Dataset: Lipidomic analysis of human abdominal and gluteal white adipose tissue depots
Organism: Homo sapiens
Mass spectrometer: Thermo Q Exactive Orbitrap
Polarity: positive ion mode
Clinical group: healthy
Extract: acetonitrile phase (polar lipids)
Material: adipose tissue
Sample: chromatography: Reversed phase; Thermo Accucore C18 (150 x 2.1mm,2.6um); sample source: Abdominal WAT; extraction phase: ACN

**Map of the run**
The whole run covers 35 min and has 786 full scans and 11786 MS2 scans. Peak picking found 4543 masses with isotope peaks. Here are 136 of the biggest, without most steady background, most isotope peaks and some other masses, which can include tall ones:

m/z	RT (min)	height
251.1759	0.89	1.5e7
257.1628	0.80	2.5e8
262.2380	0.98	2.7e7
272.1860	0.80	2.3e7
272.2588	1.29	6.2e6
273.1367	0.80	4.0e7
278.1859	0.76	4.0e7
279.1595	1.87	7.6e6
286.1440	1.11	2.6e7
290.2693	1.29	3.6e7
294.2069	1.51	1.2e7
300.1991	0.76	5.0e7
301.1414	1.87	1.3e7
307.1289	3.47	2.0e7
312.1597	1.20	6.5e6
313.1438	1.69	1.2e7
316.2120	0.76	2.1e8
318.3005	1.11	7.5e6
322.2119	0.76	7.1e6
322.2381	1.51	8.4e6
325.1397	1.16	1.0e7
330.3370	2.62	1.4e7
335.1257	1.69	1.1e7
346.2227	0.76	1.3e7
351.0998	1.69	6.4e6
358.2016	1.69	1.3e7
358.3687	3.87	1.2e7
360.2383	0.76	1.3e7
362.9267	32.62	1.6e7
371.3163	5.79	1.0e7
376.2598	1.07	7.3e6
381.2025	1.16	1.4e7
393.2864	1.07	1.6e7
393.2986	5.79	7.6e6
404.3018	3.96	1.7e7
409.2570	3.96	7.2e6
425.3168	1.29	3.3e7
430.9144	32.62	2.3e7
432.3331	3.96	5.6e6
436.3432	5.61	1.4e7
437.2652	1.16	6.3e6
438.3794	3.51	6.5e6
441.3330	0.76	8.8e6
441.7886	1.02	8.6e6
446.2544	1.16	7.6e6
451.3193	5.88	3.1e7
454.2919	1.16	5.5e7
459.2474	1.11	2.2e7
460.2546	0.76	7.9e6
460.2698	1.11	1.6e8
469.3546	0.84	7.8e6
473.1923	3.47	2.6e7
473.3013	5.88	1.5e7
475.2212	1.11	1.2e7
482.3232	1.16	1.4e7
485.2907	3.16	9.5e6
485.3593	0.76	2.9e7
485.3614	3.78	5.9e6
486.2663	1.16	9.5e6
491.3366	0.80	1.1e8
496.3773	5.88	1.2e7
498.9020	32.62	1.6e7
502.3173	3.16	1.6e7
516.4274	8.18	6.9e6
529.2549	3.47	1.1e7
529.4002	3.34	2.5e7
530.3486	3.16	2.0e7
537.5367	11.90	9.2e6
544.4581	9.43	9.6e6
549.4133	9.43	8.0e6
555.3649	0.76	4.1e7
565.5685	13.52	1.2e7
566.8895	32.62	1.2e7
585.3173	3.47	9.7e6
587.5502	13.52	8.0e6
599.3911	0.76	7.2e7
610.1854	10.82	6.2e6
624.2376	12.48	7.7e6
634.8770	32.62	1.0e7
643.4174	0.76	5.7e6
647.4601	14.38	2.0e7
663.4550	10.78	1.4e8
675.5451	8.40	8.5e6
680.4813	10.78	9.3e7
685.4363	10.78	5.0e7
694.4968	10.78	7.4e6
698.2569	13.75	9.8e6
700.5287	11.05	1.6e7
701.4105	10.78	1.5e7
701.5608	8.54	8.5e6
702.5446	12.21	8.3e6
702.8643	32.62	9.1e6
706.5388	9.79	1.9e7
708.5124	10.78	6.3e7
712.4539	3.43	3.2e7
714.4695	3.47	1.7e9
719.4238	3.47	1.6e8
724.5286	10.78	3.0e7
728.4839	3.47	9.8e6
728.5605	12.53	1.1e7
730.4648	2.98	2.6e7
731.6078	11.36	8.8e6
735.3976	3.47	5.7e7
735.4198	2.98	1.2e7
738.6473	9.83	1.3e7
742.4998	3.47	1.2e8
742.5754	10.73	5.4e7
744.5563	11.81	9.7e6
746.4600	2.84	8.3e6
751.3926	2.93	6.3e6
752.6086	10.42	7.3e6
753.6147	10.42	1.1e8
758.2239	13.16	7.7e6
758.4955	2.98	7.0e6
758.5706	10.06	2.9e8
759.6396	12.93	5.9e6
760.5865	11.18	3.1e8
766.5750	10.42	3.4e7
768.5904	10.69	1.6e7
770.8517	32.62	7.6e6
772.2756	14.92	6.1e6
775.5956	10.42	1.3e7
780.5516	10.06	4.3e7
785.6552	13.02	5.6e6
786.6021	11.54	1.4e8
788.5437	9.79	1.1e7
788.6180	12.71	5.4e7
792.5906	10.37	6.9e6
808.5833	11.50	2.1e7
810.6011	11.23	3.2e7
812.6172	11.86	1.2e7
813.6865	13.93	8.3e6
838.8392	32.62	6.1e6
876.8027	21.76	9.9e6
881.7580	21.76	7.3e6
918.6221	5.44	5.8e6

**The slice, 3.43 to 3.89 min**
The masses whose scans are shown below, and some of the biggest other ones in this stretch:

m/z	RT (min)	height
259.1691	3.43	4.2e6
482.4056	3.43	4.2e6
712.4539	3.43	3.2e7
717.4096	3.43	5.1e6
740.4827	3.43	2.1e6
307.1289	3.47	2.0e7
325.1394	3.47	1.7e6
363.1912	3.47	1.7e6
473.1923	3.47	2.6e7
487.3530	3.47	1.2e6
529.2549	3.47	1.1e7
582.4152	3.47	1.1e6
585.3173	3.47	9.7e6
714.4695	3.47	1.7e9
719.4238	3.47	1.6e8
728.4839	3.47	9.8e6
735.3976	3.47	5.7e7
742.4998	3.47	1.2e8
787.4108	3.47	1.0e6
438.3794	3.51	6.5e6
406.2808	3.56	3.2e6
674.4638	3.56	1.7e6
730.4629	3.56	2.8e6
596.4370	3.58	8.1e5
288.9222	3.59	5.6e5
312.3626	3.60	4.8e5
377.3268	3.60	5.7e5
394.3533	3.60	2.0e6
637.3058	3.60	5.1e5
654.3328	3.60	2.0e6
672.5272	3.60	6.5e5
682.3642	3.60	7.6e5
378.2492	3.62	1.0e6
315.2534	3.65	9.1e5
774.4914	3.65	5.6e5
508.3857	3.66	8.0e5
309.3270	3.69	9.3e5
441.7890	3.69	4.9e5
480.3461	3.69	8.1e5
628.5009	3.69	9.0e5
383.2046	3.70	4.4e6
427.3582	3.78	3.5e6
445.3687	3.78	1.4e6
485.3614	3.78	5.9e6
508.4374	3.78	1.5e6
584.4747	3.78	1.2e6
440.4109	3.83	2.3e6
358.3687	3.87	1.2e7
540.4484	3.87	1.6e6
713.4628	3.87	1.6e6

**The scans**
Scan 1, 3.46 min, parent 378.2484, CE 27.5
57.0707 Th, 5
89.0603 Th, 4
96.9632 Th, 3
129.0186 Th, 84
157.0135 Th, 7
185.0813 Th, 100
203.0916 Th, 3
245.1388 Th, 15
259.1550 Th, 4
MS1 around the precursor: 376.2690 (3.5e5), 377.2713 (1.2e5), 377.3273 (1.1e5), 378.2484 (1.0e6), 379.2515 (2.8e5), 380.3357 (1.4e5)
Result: [M+NH4]+ of C18H32O7, probably Tributyl citrate, CCCCOC(=O)CC(O)(CC(=O)OCCCC)C(=O)OCCCC. Class: Carboxylic acids and derivatives.
Peak formulas, by exact mass: 57.0707 C4H9+ (piece *CCCC); 129.0186 C5H5O4+; 157.0135 C6H5O5+; 185.0813 C9H13O4+; 245.1388 C12H21O5+ (piece *C(O)(CC(=O)OCCCC)C(=O)OCCCC); 259.1550 C13H23O5+
Possible structures for C18H32O7 [M+NH4]+ (probability): Tributyl citrate, CCCCOC(=O)CC(O)(CC(=O)OCCCC)C(=O)OCCCC, p=0.72; tris(2-methylpropyl) 2-hydroxypropane-1,2,3-tricarboxylate, CC(C)COC(=O)CC(O)(CC(=O)OCC(C)C)C(=O)OCC(C)C, p=0.05; dibutyl 2-(1-butylperoxyethenyl)-2-hydroxybutanedioate, C=C(OOCCCC)C(O)(CC(=O)OCCCC)C(=O)OCCCC, p=0.03; other, p=0.20

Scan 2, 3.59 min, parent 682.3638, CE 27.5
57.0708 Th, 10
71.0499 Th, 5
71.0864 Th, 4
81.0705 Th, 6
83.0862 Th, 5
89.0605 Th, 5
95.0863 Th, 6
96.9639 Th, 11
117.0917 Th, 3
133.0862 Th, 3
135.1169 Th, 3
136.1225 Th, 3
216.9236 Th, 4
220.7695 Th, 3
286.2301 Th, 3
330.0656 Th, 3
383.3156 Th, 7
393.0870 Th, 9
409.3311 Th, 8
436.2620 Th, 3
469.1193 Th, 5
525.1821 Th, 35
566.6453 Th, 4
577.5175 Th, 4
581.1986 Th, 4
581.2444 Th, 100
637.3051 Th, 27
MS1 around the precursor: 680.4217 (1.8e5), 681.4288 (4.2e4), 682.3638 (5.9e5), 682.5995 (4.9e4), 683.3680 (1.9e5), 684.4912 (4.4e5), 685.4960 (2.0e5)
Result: Low-mass fragments fit 95.0863 C7H11+, 89.0605 C4H9O2+, 83.0862 C6H11+, 81.0705 C6H9+, 71.0499 C4H7O+. Ranked ion formulas (unconfirmed): C29H57NNaO15+ 0.19. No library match.

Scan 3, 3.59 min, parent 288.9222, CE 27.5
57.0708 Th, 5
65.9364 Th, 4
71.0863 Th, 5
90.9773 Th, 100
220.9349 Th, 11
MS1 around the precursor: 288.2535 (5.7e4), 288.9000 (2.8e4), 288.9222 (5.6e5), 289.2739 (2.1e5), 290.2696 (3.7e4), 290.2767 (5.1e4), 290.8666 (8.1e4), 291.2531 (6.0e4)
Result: Reads as inorganic or metal-containing ion.

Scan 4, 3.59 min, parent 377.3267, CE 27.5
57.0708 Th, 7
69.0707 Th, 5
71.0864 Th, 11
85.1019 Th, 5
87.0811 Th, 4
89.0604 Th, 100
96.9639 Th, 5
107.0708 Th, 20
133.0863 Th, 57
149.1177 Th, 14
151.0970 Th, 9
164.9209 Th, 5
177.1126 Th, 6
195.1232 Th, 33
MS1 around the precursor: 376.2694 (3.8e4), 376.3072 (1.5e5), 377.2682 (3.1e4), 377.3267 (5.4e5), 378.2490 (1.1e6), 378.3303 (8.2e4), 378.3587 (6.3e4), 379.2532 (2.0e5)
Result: [M+H]+ of C21H44O5; a weak lead is 2-[2-[2-(2-tridecoxyethoxy)ethoxy]ethoxy]ethanol, CCCCCCCCCCCCCOCCOCCOCCOCCO or something close to it. Class: Organooxygen compounds.
Peak formulas, by exact mass: 57.0708 C4H9+; 69.0707 C5H9+; 71.0864 C5H11+; 85.1019 C6H13+; 87.0811 C5H11O+; 107.0708 C4H11O3+; 149.1177 C7H17O3+; 151.0970 C6H15O4+; 195.1232 C8H19O5+

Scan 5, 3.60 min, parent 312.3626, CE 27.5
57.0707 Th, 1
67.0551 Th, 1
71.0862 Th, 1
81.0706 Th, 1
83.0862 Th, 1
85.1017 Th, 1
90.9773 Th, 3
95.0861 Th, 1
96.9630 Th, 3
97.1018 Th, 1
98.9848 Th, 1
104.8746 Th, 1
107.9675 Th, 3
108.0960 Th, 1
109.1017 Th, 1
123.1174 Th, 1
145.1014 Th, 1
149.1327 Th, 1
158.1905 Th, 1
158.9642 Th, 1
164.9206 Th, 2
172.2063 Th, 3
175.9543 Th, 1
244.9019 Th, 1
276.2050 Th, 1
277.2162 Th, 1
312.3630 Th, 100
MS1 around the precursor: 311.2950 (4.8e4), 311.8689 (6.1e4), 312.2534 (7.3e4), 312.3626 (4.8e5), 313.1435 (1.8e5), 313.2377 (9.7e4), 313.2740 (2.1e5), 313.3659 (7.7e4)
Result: Tentative composition C21H46N+. The call may need more than this one scan.

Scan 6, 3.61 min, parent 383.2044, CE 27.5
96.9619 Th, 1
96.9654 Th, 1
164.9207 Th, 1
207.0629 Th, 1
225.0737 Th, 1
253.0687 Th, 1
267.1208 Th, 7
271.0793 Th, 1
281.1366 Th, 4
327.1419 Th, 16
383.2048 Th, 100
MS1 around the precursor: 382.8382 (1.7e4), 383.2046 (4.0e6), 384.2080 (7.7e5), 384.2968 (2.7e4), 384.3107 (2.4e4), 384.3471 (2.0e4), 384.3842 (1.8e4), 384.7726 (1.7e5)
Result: [M+Na]+ of C18H32O7, probably Tributyl citrate, CCCCOC(=O)CC(O)(CC(=O)OCCCC)C(=O)OCCCC. Class: Carboxylic acids and derivatives.
Peak formulas, by exact mass: 207.0629 C9H12NaO4+; 267.1208 C12H20NaO5+; 271.0793 C10H16NaO7+; 281.1366 C13H22NaO5+; 327.1419 C14H24NaO7+; 383.2048 precursor
Possible structures for C18H32O7 [M+Na]+ (probability): Tributyl citrate, CCCCOC(=O)CC(O)(CC(=O)OCCCC)C(=O)OCCCC, p=0.88; tris(2-methylpropyl) 2-hydroxypropane-1,2,3-tricarboxylate, CC(C)COC(=O)CC(O)(CC(=O)OCC(C)C)C(=O)OCC(C)C, p=0.06; other, p=0.06

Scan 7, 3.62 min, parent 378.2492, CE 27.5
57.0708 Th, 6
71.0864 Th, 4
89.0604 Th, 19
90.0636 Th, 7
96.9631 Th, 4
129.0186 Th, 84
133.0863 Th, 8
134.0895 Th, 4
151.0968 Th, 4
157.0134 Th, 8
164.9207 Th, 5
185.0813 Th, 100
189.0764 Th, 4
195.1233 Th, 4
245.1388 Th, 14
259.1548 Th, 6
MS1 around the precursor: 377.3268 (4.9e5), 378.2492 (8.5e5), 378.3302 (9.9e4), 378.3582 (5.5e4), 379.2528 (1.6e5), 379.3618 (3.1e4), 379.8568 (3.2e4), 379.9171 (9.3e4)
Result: [M+NH4]+ of C18H32O7, probably Tributyl citrate, CCCCOC(=O)CC(O)(CC(=O)OCCCC)C(=O)OCCCC. Class: Carboxylic acids and derivatives.
Peak formulas, by exact mass: 57.0708 C4H9+ (piece *CCCC); 89.0604 C4H9O2+; 129.0186 C5H5O4+; 133.0863 C6H13O3+; 157.0134 C6H5O5+; 185.0813 C9H13O4+; 245.1388 C12H21O5+ (piece *C(O)(CC(=O)OCCCC)C(=O)OCCCC); 259.1548 C13H23O5+
Possible structures for C18H32O7 [M+NH4]+ (probability): Tributyl citrate, CCCCOC(=O)CC(O)(CC(=O)OCCCC)C(=O)OCCCC, p=0.71; tris(2-methylpropyl) 2-hydroxypropane-1,2,3-tricarboxylate, CC(C)COC(=O)CC(O)(CC(=O)OCC(C)C)C(=O)OCC(C)C, p=0.05; dibutyl 2-(1-butylperoxyethenyl)-2-hydroxybutanedioate, C=C(OOCCCC)C(O)(CC(=O)OCCCC)C(=O)OCCCC, p=0.03; other, p=0.21

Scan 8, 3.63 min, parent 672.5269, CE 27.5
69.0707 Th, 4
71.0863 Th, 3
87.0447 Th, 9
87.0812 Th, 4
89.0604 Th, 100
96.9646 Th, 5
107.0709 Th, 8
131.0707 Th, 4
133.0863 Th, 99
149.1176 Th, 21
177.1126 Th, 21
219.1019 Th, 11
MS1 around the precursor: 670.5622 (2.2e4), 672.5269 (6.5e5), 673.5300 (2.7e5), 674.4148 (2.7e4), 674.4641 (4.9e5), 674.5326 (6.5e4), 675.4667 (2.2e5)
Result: [M+NH4]+ of C34H70O11; a weak lead is CCCCCCCCCCCCCCOCCOCCOCCOCCOCCOCCOCCOCCOCCOCCO or something close to it. Class: Organooxygen compounds.
Peak formulas, by exact mass: 87.0447 C4H7O2+; 89.0604 C4H9O2+; 107.0709 C4H11O3+; 131.0707 C6H11O3+; 133.0863 C6H13O3+; 149.1176 C7H17O3+; 177.1126 C8H17O4+; 219.1019 C13H15O3+

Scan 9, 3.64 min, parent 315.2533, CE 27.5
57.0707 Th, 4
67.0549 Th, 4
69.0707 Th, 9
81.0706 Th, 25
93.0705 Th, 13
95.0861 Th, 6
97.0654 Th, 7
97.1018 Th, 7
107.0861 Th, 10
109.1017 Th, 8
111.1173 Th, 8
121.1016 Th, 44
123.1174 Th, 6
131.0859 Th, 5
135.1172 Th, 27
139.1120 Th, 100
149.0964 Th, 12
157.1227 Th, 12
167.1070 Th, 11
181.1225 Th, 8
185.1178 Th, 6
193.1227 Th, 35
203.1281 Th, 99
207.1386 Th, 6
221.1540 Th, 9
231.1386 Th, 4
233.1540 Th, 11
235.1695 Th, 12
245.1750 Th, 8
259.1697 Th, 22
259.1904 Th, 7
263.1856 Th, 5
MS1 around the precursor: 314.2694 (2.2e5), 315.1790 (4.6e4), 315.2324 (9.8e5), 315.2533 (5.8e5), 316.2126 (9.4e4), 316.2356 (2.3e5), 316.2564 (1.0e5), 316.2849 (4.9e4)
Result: [M+H]+ of C18H34O4. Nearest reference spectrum Dibutyl sebacate, CCCCOC(=O)CCCCCCCCC(=O)OCCCC; the fit is partial, so an isomer is as likely.
Peak formulas, by exact mass: 57.0707 C4H9+; 67.0549 C5H7+; 69.0707 C5H9+; 81.0706 C6H9+; 93.0705 C7H9+; 95.0861 C7H11+; 97.0654 C6H9O+; 97.1018 C7H13+; 107.0861 C8H11+; 111.1173 C8H15+; 121.1016 C9H13+; 131.0859 C10H11+; 139.1120 C9H15O+; 149.0964 C10H13O+; 157.1227 C9H17O2+; 167.1070 C10H15O2+; 185.1178 C10H17O3+; 203.1281 C10H19O4+; 259.1904 C14H27O4+

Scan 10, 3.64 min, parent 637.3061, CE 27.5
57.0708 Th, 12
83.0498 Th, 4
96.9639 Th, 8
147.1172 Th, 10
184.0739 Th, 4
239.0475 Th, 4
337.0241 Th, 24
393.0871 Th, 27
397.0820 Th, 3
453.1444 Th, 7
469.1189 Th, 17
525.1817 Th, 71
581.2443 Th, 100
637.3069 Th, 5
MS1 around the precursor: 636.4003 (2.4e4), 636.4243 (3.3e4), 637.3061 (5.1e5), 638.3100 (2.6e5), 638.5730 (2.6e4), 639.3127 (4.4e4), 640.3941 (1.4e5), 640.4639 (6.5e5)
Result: Tentative composition C33H51O8P2+. Class: Organic phosphoric acids and derivatives.
Peak formulas, by exact mass: 57.0708 C4H9+; 83.0498 C5H7O+; 147.1172 C11H15+; 337.0241 C11H15O8P2+; 393.0871 C15H23O8P2+; 469.1189 C21H27O8P2+; 525.1817 C25H35O8P2+; 581.2443 C29H43O8P2+; 637.3069 precursor

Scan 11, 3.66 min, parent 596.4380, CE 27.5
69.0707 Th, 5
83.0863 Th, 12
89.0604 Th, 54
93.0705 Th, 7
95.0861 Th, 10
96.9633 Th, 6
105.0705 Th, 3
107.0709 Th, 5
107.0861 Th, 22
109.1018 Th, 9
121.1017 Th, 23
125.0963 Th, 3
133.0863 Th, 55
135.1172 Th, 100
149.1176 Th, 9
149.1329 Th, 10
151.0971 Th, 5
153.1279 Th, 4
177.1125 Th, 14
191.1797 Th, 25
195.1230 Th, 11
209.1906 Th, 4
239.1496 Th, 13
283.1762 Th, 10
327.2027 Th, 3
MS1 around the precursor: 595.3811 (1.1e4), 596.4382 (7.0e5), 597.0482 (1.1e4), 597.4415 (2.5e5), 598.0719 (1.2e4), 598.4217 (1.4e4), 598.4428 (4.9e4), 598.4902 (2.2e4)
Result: Tentative composition C30H62NO10+.
Peak formulas, by exact mass: 69.0707 C5H9+; 83.0863 C6H11+; 89.0604 C4H9O2+; 93.0705 C7H9+; 95.0861 C7H11+; 107.0709 C4H11O3+; 107.0861 C8H11+; 109.1018 C8H13+; 121.1017 C9H13+; 133.0863 C6H13O3+; 135.1172 C10H15+; 149.1176 C7H17O3+; 149.1329 C11H17+; 151.0971 C6H15O4+; 153.1279 C10H17O+; 177.1125 C8H17O4+; 191.1797 C14H23+; 195.1230 C8H19O5+; 239.1496 C10H23O6+; 283.1762 C12H27O7+

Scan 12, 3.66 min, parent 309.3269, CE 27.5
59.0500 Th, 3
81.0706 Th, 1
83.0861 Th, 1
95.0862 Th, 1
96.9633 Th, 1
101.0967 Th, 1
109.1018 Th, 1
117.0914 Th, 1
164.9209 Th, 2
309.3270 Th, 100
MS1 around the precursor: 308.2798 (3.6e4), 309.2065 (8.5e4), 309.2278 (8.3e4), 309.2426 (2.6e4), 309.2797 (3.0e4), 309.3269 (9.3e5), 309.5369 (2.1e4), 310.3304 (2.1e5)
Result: Low-mass fragments fit 109.1018 C8H13+, 101.0967 C6H13O+, 95.0862 C7H11+, 83.0861 C6H11+, 81.0706 C6H9+. No formula scored well. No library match.

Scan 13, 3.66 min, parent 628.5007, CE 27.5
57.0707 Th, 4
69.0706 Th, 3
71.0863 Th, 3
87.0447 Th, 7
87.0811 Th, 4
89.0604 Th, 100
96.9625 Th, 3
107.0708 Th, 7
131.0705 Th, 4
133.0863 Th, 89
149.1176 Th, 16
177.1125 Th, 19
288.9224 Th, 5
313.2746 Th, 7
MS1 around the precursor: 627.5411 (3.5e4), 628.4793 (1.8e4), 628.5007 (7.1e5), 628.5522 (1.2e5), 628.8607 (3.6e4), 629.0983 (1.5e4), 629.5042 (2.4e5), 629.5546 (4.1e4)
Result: Ion C32H70NO10+, likely [M+NH4]+ of C32H66O10; structure open. Class: Organooxygen compounds.
Peak formulas, by exact mass: 87.0447 C4H7O2+; 89.0604 C4H9O2+; 107.0708 C4H11O3+; 131.0705 C6H11O3+; 133.0863 C6H13O3+; 149.1176 C7H17O3+; 177.1125 C8H17O4+; 313.2746 C19H37O3+
Possible structures for C32H66O10 [M+NH4]+ (probability): CCCCCCCCCCCCCCOCCOCCOCCOCCOCCOCCOCCOCCOCCO, p=0.46; other, p=0.54

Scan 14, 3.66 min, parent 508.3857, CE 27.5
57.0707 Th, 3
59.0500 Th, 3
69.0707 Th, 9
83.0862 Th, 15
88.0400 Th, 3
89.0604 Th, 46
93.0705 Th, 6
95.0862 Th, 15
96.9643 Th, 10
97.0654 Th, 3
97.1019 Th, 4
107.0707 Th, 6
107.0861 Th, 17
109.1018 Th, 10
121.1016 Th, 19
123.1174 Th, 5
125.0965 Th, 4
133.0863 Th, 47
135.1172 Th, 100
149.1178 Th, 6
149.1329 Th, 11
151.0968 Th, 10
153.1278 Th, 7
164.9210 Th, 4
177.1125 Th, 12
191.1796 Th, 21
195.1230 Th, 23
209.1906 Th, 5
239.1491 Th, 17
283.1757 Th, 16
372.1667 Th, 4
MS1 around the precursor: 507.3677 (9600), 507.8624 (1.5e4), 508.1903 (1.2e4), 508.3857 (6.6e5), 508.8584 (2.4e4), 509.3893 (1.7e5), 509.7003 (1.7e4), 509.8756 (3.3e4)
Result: Ion C26H54NO8+, likely [M+NH4]+ of C26H50O8; structure open.
Peak formulas, by exact mass: 69.0707 C5H9+; 83.0862 C6H11+; 89.0604 C4H9O2+; 93.0705 C7H9+; 95.0862 C7H11+; 107.0707 C4H11O3+; 107.0861 C8H11+; 109.1018 C8H13+; 121.1016 C9H13+; 123.1174 C9H15+; 125.0965 C8H13O+; 133.0863 C6H13O3+; 135.1172 C10H15+; 149.1178 C7H17O3+; 149.1329 C11H17+; 151.0968 C6H15O4+; 153.1278 C10H17O+; 177.1125 C8H17O4+; 191.1796 C14H23+; 195.1230 C8H19O5+; 209.1906 C14H25O+; 239.1491 C10H23O6+; 283.1757 C12H27O7+

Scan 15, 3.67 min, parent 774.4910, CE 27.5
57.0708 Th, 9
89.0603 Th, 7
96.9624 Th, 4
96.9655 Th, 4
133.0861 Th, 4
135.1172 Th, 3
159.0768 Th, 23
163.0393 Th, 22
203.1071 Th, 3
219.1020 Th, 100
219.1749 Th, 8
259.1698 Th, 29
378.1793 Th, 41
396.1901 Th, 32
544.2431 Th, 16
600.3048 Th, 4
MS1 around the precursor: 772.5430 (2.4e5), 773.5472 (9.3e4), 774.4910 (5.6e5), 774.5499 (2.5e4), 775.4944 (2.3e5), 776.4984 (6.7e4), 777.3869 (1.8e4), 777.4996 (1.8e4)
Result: Low-mass fragments fit 159.0768 C6H11N2O3+, 89.0603 C4H9O2+. No formula scored well. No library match.

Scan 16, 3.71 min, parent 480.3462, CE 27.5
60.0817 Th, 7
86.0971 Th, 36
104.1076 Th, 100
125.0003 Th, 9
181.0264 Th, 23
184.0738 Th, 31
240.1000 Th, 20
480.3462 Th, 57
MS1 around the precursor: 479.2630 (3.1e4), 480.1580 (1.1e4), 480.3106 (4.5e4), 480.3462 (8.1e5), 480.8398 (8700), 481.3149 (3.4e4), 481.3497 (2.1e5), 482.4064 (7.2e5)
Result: Composition C24H51NO6P+; not identified further. Class: Glycerophospholipids.
Peak formulas, by exact mass: 60.0817 C3H10N+; 86.0971 C5H12N+; 104.1076 C5H14NO+; 125.0003 C2H6O4P+; 181.0264 C5H10O5P+; 184.0738 C5H15NO4P+; 240.1000 C8H19NO5P+; 480.3462 precursor

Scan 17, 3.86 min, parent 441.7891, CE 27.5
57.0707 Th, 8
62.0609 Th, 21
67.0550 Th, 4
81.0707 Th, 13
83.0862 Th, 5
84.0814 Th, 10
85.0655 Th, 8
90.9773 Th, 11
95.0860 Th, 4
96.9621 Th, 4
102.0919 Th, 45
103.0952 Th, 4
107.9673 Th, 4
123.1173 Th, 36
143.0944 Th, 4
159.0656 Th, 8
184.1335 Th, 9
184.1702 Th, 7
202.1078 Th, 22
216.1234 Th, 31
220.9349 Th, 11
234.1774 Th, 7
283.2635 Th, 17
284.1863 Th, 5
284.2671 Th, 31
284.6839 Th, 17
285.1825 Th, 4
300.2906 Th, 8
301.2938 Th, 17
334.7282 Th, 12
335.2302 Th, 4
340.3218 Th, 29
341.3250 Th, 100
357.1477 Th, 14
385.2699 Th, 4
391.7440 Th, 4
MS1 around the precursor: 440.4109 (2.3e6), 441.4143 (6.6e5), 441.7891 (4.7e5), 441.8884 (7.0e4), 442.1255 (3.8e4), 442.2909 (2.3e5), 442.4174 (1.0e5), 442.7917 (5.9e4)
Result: Low-mass fragments fit 159.0656 C7H11O4+, 123.1173 C9H15+, 102.0919 C5H12NO+, 85.0655 C5H9O+, 84.0814 C5H10N+, 81.0707 C6H9+. No formula scored well. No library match. The spectrum may be mixed.

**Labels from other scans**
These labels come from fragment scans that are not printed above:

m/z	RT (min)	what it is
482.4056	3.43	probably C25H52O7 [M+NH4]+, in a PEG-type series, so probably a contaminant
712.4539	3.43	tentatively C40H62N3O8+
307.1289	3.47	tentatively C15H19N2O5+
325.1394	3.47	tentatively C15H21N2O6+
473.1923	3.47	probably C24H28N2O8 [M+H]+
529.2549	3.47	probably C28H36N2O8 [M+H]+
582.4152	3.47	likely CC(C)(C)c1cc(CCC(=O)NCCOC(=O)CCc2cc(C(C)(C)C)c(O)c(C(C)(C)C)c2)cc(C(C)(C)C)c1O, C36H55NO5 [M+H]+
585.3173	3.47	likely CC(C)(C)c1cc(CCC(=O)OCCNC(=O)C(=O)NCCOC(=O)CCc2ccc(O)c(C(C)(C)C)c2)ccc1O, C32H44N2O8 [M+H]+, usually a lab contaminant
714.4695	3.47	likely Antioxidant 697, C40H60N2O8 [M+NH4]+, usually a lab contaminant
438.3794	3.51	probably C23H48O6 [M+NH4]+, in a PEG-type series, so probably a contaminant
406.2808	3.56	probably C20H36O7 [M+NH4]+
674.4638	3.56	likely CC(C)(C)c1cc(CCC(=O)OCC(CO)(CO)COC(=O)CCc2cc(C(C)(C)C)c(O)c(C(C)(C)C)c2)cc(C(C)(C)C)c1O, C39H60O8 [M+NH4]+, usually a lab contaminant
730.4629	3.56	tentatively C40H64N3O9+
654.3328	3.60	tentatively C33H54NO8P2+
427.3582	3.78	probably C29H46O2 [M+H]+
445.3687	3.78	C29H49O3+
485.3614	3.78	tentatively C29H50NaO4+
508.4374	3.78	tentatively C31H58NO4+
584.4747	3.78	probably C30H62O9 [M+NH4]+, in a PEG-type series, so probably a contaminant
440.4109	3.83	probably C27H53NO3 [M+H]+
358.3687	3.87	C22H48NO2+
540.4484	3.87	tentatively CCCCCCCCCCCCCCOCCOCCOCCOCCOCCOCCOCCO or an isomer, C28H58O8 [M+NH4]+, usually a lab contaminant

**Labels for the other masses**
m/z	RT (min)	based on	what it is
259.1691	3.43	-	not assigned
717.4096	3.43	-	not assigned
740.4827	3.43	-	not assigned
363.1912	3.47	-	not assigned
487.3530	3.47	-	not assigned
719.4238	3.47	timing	probably [M+Na]+ of the molecule that gives 714.4695 (likely Antioxidant 697), usually a lab contaminant
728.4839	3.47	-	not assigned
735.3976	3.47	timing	probably [M+K]+ of the molecule that gives 714.4695 (likely Antioxidant 697), usually a lab contaminant
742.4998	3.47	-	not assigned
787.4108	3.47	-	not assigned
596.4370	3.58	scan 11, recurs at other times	tentatively C30H62NO10+ (perhaps background, or a peak's tail)
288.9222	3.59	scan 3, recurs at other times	probably an inorganic or metal-containing ion (perhaps background, or a peak's tail)
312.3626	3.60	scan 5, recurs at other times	tentatively C21H46N+ (perhaps background, or a peak's tail)
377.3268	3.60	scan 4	tentatively 2-[2-[2-(2-tridecoxyethoxy)ethoxy]ethoxy]ethanol or an isomer, C21H44O5 [M+H]+, usually a lab contaminant
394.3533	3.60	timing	probably [M+NH4]+ of the molecule that gives 377.3268 (C21H44O5), usually a lab contaminant
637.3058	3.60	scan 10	tentatively C33H51O8P2+
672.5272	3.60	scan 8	tentatively CCCCCCCCCCCCCCOCCOCCOCCOCCOCCOCCOCCOCCOCCOCCO or an isomer, C34H70O11 [M+NH4]+, usually a lab contaminant
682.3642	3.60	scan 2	not assigned
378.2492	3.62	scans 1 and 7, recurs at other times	likely Tributyl citrate, C18H32O7 [M+NH4]+, usually a lab contaminant (perhaps background, or a peak's tail)
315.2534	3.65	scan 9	tentatively Dibutyl sebacate or an isomer, C18H34O4 [M+H]+, usually a lab contaminant
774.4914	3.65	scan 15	not assigned
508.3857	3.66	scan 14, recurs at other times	probably C26H50O8 [M+NH4]+ (perhaps background, or a peak's tail)
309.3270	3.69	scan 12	not assigned
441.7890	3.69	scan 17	not assigned
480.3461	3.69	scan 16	C24H51NO6P+
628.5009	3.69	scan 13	probably C32H66O10 [M+NH4]+, in a PEG-type series, so probably a contaminant
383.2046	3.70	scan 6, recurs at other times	likely Tributyl citrate, C18H32O7 [M+Na]+, usually a lab contaminant (perhaps background, or a peak's tail)
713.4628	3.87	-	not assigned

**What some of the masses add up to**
- At 3.47 min, 3 masses probably come from one molecule, likely Antioxidant 697 (C40H60N2O8), usually a lab contaminant: 714.4695 [M+NH4]+, 719.4238 [M+Na]+ and 735.3976 [M+K]+.
- At 3.60 min, 2 masses probably come from one molecule, tentatively 2-[2-[2-(2-tridecoxyethoxy)ethoxy]ethoxy]ethanol or an isomer (C21H44O5), usually a lab contaminant: 377.3268 [M+H]+ and 394.3533 [M+NH4]+.